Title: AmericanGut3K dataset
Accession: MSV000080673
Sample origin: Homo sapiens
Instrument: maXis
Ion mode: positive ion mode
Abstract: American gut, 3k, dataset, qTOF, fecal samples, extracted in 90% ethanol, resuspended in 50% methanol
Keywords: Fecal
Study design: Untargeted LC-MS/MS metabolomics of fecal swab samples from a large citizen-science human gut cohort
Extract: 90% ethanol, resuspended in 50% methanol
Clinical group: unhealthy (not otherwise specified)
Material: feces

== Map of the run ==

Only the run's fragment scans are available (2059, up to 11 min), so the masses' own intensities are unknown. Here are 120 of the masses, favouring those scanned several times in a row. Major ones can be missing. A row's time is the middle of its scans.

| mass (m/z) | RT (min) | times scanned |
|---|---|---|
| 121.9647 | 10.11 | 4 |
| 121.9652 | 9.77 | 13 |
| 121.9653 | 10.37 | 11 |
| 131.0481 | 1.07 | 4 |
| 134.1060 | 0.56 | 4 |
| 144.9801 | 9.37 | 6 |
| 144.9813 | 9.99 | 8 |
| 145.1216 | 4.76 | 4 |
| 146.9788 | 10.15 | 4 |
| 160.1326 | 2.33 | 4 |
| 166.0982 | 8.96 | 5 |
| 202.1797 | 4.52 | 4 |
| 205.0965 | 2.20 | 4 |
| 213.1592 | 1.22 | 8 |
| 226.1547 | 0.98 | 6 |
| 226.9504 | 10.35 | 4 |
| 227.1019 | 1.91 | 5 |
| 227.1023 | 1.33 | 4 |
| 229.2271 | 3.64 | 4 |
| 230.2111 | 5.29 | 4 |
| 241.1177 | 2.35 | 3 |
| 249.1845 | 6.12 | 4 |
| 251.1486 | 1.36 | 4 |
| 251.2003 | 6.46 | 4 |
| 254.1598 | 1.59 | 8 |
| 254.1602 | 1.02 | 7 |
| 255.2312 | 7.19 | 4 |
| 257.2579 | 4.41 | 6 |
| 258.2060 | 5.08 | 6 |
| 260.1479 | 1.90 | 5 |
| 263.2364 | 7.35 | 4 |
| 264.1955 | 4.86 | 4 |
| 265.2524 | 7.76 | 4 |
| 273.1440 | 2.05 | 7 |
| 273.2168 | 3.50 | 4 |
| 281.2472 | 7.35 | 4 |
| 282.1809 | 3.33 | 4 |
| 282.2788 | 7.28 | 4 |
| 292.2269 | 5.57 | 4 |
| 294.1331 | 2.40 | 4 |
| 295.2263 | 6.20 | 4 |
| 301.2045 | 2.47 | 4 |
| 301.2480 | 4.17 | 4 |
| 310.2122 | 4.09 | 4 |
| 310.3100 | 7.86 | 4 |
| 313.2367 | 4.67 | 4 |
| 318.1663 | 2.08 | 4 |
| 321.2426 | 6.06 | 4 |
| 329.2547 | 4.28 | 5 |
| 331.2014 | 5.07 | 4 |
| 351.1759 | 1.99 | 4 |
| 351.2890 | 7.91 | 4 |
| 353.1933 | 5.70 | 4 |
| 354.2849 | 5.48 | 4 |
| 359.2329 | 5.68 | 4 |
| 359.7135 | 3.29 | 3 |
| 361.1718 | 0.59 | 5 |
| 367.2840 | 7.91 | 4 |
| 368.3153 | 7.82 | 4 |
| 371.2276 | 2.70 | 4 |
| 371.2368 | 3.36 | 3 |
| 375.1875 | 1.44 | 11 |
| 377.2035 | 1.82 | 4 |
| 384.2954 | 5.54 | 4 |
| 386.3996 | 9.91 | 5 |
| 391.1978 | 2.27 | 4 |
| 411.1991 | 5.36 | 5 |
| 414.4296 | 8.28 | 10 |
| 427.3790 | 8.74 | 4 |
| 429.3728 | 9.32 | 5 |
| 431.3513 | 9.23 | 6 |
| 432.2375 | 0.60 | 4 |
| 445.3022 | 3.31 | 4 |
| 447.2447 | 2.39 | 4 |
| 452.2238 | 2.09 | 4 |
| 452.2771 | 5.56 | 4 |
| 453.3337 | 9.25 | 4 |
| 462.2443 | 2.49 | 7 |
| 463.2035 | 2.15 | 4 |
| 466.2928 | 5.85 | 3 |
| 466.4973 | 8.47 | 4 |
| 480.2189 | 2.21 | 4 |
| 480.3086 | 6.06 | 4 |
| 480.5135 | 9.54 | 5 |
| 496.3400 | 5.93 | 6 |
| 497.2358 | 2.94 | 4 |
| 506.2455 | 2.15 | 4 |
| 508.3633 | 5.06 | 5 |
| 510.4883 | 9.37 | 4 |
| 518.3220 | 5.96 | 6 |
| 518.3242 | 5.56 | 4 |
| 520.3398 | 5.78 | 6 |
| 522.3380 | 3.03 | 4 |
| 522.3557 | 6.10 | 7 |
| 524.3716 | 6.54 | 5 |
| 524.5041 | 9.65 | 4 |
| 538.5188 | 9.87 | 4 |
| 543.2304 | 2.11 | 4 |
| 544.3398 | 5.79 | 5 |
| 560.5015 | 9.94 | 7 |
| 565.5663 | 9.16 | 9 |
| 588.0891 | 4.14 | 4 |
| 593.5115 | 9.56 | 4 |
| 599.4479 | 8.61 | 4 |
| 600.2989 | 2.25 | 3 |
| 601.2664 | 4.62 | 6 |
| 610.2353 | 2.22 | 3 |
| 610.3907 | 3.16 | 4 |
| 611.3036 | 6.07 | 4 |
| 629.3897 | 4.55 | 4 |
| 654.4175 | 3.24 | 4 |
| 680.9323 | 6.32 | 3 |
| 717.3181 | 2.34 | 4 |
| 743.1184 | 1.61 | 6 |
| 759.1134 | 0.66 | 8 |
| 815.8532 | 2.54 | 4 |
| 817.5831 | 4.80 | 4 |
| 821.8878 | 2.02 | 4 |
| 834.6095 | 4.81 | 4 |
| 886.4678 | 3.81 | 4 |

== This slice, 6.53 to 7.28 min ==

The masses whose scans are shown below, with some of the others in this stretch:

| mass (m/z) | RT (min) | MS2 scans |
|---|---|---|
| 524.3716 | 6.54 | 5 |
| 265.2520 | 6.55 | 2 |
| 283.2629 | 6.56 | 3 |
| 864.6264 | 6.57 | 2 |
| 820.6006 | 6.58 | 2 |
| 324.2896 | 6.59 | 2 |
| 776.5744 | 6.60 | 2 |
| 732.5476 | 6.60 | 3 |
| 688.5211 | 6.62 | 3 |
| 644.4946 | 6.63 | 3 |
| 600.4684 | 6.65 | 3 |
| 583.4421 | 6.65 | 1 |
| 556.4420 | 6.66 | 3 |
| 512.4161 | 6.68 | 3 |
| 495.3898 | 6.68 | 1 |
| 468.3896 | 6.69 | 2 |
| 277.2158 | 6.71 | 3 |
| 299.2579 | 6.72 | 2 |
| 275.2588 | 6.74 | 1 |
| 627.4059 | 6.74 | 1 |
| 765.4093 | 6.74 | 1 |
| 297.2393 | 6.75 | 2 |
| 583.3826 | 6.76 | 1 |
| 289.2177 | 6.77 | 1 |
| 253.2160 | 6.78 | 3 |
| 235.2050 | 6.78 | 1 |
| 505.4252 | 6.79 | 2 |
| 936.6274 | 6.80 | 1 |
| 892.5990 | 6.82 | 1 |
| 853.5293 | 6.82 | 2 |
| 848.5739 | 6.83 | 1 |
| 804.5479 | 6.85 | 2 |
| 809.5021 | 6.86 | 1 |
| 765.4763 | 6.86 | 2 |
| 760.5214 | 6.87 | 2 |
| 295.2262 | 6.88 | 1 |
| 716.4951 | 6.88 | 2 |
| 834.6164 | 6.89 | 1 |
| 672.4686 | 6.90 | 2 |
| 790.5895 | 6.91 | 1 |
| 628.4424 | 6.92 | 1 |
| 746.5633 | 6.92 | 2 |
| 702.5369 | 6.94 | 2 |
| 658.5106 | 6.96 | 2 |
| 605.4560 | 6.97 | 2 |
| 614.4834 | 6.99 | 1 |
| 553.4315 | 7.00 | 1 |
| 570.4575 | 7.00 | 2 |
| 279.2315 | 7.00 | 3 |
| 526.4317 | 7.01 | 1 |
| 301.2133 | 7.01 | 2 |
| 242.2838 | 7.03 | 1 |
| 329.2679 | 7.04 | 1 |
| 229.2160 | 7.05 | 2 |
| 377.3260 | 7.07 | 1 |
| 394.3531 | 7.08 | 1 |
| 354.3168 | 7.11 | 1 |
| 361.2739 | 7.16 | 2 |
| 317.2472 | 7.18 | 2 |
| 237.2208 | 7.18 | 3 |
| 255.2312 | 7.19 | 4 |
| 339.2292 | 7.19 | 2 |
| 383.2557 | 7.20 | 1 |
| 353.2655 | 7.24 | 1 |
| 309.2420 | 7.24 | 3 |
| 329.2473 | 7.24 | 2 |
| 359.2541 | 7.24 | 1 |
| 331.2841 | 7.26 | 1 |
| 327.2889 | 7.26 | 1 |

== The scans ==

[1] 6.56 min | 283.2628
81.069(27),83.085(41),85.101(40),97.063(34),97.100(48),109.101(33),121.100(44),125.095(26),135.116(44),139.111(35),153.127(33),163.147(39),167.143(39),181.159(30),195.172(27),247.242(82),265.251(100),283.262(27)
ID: Ion formula C18H35O2+; adduct and structure open. Estimated probability 1.00.

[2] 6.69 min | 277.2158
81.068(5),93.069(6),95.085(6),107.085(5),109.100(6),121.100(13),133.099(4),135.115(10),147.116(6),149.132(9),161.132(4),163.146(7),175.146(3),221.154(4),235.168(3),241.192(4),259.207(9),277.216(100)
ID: Assigned ions: 149.132 C11H17+, 135.115 C10H15+, 121.100 C9H13+. Ion formula C18H29O2+; adduct and structure open. Estimated probability 1.00.

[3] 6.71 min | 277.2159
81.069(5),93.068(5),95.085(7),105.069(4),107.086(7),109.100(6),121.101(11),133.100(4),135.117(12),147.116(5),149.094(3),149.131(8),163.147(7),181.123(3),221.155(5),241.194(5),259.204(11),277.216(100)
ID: Assigned ions: 259.204 C18H27O+, 163.147 C12H19+, 149.131 C11H17+, 135.117 C10H15+, 121.101 C9H13+, 95.085 C7H11+. Ion formula C18H29O2+; adduct and structure open. Estimated probability 1.00. Class: Fatty Acyls.

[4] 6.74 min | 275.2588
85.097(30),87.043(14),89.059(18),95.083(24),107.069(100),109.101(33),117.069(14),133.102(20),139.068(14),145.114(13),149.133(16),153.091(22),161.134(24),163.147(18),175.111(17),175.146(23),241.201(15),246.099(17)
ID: Low-mass fragments fit 89.059 C4H9O2+. Often a marker: 89.059 (polyethylene glycol unit); isomers are possible.

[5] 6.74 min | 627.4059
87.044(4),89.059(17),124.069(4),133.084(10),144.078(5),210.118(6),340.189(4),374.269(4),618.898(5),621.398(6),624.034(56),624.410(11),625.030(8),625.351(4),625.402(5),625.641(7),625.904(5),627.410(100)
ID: Low-mass fragments fit 89.059 C4H9O2+, 87.044 C4H7O2+. Often a marker: 89.059 (polyethylene glycol unit); isomers are possible.

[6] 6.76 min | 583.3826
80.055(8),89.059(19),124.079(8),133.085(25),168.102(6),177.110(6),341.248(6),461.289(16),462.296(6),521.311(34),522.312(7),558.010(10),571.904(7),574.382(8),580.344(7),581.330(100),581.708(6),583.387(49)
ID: Low-mass fragments fit 168.102 C9H14NO2+, 133.085 C6H13O3+, 89.059 C4H9O2+. Often a marker: 133.085 (polyethylene glycol unit), 89.059 (polyethylene glycol unit); isomers are possible.

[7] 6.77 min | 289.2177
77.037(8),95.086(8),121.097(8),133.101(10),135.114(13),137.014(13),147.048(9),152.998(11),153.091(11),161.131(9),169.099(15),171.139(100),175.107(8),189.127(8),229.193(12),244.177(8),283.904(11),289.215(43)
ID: Low-mass fragments fit 95.086 C7H11+, 77.037 C6H5+.

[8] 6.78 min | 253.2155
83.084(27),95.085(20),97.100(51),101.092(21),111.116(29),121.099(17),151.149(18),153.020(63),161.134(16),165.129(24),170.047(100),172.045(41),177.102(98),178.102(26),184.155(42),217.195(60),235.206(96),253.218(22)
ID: Ion formula C16H29O2+; adduct and structure open. A better scan would help confirm this.

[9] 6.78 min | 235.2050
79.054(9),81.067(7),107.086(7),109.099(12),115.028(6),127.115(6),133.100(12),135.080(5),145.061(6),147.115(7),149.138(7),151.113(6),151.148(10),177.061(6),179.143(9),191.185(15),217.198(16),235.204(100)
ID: Ion formula C16H27O+; adduct and structure open.

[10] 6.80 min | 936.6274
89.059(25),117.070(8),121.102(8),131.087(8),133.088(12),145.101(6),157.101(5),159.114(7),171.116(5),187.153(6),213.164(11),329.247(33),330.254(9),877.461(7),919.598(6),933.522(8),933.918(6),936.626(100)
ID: Losses from the precursor: NH3 to 919.598. Low-mass fragments fit 171.116 C13H15+, 157.101 C12H13+, 145.101 C11H13+, 117.070 C9H9+, 89.059 C4H9O2+. Often a marker: 89.059 (polyethylene glycol unit); isomers are possible.

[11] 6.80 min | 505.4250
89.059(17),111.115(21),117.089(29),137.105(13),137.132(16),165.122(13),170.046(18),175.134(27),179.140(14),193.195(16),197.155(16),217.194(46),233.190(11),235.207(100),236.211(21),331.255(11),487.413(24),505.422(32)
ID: Best ion formula, uncertain: C32H57O4+.

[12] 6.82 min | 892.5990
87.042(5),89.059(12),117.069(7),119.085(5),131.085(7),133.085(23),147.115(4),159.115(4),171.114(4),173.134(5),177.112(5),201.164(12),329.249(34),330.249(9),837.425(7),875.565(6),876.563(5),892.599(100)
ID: Losses from the precursor: NH3 to 875.565. Low-mass fragments fit 133.085 C6H13O3+, 131.085 C10H11+, 119.085 C9H11+, 117.069 C9H9+, 89.059 C4H9O2+. Often a marker: 133.085 (polyethylene glycol unit), 89.059 (polyethylene glycol unit); isomers are possible.

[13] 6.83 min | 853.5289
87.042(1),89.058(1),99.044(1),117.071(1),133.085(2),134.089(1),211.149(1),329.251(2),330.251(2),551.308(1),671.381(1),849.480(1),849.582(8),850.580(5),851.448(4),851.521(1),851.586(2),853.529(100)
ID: Low-mass fragments fit 133.085 C6H13O3+, 99.044 C5H7O2+. Often a marker: 133.085 (polyethylene glycol unit); isomers are possible.

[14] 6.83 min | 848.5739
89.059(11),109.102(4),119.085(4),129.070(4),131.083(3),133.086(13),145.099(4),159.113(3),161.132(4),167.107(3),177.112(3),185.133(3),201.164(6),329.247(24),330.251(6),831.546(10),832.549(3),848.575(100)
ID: Losses from the precursor: NH3 to 831.546. Low-mass fragments fit 161.132 C12H17+, 119.085 C9H11+, 89.059 C4H9O2+. Often a marker: 89.059 (polyethylene glycol unit); isomers are possible.

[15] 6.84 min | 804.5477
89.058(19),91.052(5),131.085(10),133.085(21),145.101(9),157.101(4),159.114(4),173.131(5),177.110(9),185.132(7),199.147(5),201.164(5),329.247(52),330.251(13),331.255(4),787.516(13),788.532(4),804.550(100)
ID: Losses from the precursor: NH3 to 787.516. Low-mass fragments fit 173.131 C13H17+, 157.101 C12H13+, 145.101 C11H13+, 131.085 C10H11+, 89.058 C4H9O2+. Often a marker: 89.058 (polyethylene glycol unit); isomers are possible.

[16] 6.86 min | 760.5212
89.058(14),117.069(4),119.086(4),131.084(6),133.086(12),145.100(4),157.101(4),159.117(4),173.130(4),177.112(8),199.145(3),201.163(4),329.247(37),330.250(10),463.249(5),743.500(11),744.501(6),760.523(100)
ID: Low-mass fragments fit 157.101 C12H13+, 145.100 C11H13+, 131.084 C10H11+, 119.086 C9H11+, 117.069 C9H9+.

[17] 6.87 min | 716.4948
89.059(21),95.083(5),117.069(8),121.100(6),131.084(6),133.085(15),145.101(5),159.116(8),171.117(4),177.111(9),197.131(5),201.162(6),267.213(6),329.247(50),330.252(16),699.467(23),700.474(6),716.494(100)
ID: Losses from the precursor: NH3 to 699.467. Low-mass fragments fit 159.116 C12H15+, 133.085 C6H13O3+, 121.100 C9H13+, 117.069 C9H9+, 89.059 C4H9O2+. Often a marker: 133.085 (polyethylene glycol unit), 89.059 (polyethylene glycol unit); isomers are possible.

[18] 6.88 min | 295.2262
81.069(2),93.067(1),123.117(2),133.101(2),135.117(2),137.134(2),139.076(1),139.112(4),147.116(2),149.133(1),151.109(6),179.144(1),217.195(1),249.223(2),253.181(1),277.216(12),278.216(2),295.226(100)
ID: Fragment formulas: 277.216 C18H29O2+, 139.112 C9H15O+. Ion formula C18H31O3+; adduct and structure open. Estimated probability 1.00.

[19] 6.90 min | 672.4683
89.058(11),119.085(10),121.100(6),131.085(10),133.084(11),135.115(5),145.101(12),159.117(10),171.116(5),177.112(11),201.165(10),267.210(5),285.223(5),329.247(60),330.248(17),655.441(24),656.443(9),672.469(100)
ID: Low-mass fragments fit 171.116 C13H15+, 145.101 C11H13+, 131.085 C10H11+, 121.100 C9H13+, 119.085 C9H11+.

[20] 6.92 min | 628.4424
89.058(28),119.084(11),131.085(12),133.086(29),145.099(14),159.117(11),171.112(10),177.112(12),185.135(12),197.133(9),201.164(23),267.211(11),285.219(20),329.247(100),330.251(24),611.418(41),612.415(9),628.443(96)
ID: Low-mass fragments fit 131.085 C10H11+, 119.084 C9H11+.

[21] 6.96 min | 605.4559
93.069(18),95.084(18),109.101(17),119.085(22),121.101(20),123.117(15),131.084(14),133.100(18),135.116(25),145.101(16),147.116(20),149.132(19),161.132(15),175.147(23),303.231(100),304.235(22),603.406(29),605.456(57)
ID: Ion formula C40H61O4+; adduct and structure open. Estimated probability 0.99.

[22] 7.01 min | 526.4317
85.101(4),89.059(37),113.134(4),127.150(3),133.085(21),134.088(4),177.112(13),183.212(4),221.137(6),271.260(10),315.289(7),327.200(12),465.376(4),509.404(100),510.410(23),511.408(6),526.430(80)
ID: C27H60NO8+; most likely C27H56O8 as [M+NH4]+. No structure assigned. Estimated probability 0.91. Class: Organooxygen compounds.
Candidates for C27H56O8 [M+NH4]+, with the chance of each:
CCCCCCCCCCCCCOCCOCCOCCOCCOCCOCCOCCO 0.23
CC(C)CCCCCCCCCCOCCOCCOCCOCCOCCOCCOCCO 0.16
none of these 0.61

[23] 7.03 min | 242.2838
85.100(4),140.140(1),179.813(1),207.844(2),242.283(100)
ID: Ion formula C16H36N+; adduct and structure open. Estimated probability 0.94.

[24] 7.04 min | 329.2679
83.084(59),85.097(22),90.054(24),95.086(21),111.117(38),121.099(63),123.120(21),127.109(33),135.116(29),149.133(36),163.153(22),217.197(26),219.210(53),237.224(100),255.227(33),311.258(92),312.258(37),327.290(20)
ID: Ion formula C19H37O4+; adduct and structure open. Some main peaks are unassigned, so the spectrum may be mixed.

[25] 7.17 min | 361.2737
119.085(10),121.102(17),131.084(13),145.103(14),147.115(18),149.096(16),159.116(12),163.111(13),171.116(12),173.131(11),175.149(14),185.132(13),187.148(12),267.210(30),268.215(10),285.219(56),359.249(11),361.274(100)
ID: Ion formula C23H37O3+; adduct and structure open. Estimated probability 0.97.

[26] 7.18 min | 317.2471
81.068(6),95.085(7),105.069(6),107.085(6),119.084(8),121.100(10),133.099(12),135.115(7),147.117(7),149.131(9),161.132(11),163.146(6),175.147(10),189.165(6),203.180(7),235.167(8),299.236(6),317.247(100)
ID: Assigned ions: 161.132 C12H17+, 133.099 C10H13+, 121.100 C9H13+. Ion formula C21H33O2+; adduct and structure open. Estimated probability 1.00.

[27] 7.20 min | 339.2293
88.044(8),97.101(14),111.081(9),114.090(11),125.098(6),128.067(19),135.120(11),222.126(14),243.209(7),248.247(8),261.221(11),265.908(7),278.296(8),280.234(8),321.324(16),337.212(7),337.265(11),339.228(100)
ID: Best ion formula, uncertain: C21H32NaO2+. A better scan would help confirm this.

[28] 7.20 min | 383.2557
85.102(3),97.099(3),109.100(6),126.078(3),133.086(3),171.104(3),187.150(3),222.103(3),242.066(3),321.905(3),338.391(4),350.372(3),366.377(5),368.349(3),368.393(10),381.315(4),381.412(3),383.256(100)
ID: Ion formula C23H36NaO3+; adduct and structure open. This ion alone may not settle the call.

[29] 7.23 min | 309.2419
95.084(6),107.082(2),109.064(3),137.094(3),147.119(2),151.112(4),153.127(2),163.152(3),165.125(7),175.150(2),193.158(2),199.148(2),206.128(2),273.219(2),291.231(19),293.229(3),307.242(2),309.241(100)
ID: Fragment formulas: 291.231 C19H31O2+, 95.084 C7H11+. Ion formula C19H33O3+; adduct and structure open. Estimated probability 0.96.
Candidates for C19H32O3 [M+H]+, with the chance of each:
CCCCCc1cc(C)c(CCCCCCCCC(=O)O)o1 0.23
3-Methyl-5-propyl-2-furanundecanoic acid, CCCc1cc(C)c(CCCCCCCCCCC(=O)O)o1 0.03
none of these 0.74

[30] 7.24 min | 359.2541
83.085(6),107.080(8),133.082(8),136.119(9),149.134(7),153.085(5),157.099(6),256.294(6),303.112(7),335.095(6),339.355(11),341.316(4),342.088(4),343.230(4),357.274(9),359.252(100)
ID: Best ion formula, uncertain: C21H36NaO3+. This ion alone may not settle the call.

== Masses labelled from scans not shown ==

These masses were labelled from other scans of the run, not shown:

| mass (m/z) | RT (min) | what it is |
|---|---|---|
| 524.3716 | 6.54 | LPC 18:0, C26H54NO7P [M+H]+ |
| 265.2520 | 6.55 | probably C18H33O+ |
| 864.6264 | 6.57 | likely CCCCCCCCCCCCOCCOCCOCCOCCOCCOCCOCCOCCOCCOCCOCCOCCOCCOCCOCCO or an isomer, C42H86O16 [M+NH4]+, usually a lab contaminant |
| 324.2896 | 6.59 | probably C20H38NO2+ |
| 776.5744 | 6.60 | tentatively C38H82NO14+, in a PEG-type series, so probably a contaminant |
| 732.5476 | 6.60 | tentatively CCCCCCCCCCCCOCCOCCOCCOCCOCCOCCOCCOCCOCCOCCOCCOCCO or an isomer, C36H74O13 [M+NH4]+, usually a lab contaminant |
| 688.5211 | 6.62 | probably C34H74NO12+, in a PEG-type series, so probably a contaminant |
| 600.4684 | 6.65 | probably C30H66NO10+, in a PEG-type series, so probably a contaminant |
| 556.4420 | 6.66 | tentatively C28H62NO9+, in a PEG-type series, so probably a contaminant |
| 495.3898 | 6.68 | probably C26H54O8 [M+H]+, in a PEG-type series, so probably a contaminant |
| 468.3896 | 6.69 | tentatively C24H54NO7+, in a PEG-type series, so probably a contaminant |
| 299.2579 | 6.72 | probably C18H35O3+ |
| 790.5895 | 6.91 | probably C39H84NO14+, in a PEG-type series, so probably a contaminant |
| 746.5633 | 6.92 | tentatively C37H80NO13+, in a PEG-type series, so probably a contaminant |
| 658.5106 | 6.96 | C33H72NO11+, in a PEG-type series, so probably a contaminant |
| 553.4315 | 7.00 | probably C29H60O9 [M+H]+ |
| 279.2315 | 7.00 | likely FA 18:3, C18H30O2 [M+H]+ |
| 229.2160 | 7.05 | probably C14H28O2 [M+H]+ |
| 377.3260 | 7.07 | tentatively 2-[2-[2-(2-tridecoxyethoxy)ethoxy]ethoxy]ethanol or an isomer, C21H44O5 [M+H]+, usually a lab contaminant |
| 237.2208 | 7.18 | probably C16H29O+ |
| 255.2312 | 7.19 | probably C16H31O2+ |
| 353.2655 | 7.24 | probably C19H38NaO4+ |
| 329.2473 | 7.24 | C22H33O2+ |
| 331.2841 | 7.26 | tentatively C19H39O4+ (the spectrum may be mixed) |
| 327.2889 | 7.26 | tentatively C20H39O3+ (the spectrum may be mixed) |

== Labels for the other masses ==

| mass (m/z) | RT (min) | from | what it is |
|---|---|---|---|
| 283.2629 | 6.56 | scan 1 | C18H35O2+ |
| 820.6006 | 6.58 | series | likely a PEG-type polymer or detergent, in a series 44.026 Da apart in neutral mass |
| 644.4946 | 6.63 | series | likely a PEG-type polymer or detergent, in a series 44.026 Da apart in neutral mass |
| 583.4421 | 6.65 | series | likely a PEG-type polymer or detergent, in a series 44.026 Da apart in neutral mass |
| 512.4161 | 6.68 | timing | probably [M+NH4]+ of the molecule that gives 495.3898 (C26H54O8), in a PEG-type series, so probably a contaminant |
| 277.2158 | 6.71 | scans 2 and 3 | C18H29O2+ |
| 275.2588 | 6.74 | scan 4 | unassigned |
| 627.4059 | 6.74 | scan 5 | unassigned |
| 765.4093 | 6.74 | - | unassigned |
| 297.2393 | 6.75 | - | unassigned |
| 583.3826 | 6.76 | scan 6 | unassigned |
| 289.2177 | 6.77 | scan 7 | unassigned |
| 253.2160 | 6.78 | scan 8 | probably C16H29O2+ |
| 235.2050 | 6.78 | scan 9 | probably C16H27O+ |
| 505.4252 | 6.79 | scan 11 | tentatively C32H57O4+ |
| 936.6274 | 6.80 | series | likely a PEG-type polymer or detergent, in a series 44.026 Da apart in neutral mass |
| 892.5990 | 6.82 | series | likely a PEG-type polymer or detergent, in a series 44.026 Da apart in neutral mass |
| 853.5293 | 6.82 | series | likely a PEG-type polymer or detergent, in a series 44.026 Da apart in neutral mass |
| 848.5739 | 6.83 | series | likely a PEG-type polymer or detergent, in a series 44.026 Da apart in neutral mass |
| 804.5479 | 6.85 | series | likely a PEG-type polymer or detergent, in a series 44.026 Da apart in neutral mass |
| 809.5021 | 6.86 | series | likely a PEG-type polymer or detergent, in a series 44.026 Da apart in neutral mass |
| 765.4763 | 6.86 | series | likely a PEG-type polymer or detergent, in a series 44.026 Da apart in neutral mass |
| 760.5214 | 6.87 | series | likely a PEG-type polymer or detergent, in a series 44.026 Da apart in neutral mass |
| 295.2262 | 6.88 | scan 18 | C18H31O3+ |
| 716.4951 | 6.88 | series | likely a PEG-type polymer or detergent, in a series 44.026 Da apart in neutral mass |
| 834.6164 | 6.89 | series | likely a PEG-type polymer or detergent, in a series 44.026 Da apart in neutral mass |
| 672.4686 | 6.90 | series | likely a PEG-type polymer or detergent, in a series 44.026 Da apart in neutral mass |
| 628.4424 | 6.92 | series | likely a PEG-type polymer or detergent, in a series 44.026 Da apart in neutral mass |
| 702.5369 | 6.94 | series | likely a PEG-type polymer or detergent, in a series 44.026 Da apart in neutral mass |
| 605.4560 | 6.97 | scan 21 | C40H61O4+ |
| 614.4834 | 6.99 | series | likely a PEG-type polymer or detergent, in a series 44.026 Da apart in neutral mass |
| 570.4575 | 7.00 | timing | probably [M+NH4]+ of the molecule that gives 553.4315 (C29H60O9) |
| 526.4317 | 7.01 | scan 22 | probably C27H56O8 [M+NH4]+, in a PEG-type series, so probably a contaminant |
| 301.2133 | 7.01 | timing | probably [M+Na]+ of the molecule that gives 279.2315 (likely FA 18:3) |
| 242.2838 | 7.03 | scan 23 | C16H36N+ |
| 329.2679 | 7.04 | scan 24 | probably C19H37O4+ (the spectrum may be mixed) |
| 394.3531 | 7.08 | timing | probably [M+NH4]+ of the molecule that gives 377.3260 (C21H44O5), usually a lab contaminant |
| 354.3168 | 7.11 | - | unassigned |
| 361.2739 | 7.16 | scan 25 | C23H37O3+ |
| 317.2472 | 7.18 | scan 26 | C21H33O2+ |
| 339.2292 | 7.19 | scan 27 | tentatively C21H32NaO2+ |
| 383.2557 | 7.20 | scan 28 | probably C23H36NaO3+ |
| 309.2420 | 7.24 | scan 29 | C19H33O3+ |
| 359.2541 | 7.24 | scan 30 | tentatively C21H36NaO3+ |

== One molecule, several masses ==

- At 6.68 min, 2 masses probably come from one molecule, C26H54O8, in a PEG-type series, so probably a contaminant: 495.3898 [M+H]+ and 512.4161 [M+NH4]+.
- At 7.00 min, 2 masses probably come from one molecule, C29H60O9: 553.4315 [M+H]+ and 570.4575 [M+NH4]+.
- At 7.00 min, 2 masses probably come from one molecule, likely FA 18:3 (C18H30O2): 279.2315 [M+H]+ and 301.2133 [M+Na]+.
- At 7.07 min, 2 masses probably come from one molecule, tentatively 2-[2-[2-(2-tridecoxyethoxy)ethoxy]ethoxy]ethanol or an isomer (C21H44O5), usually a lab contaminant: 377.3260 [M+H]+ and 394.3531 [M+NH4]+.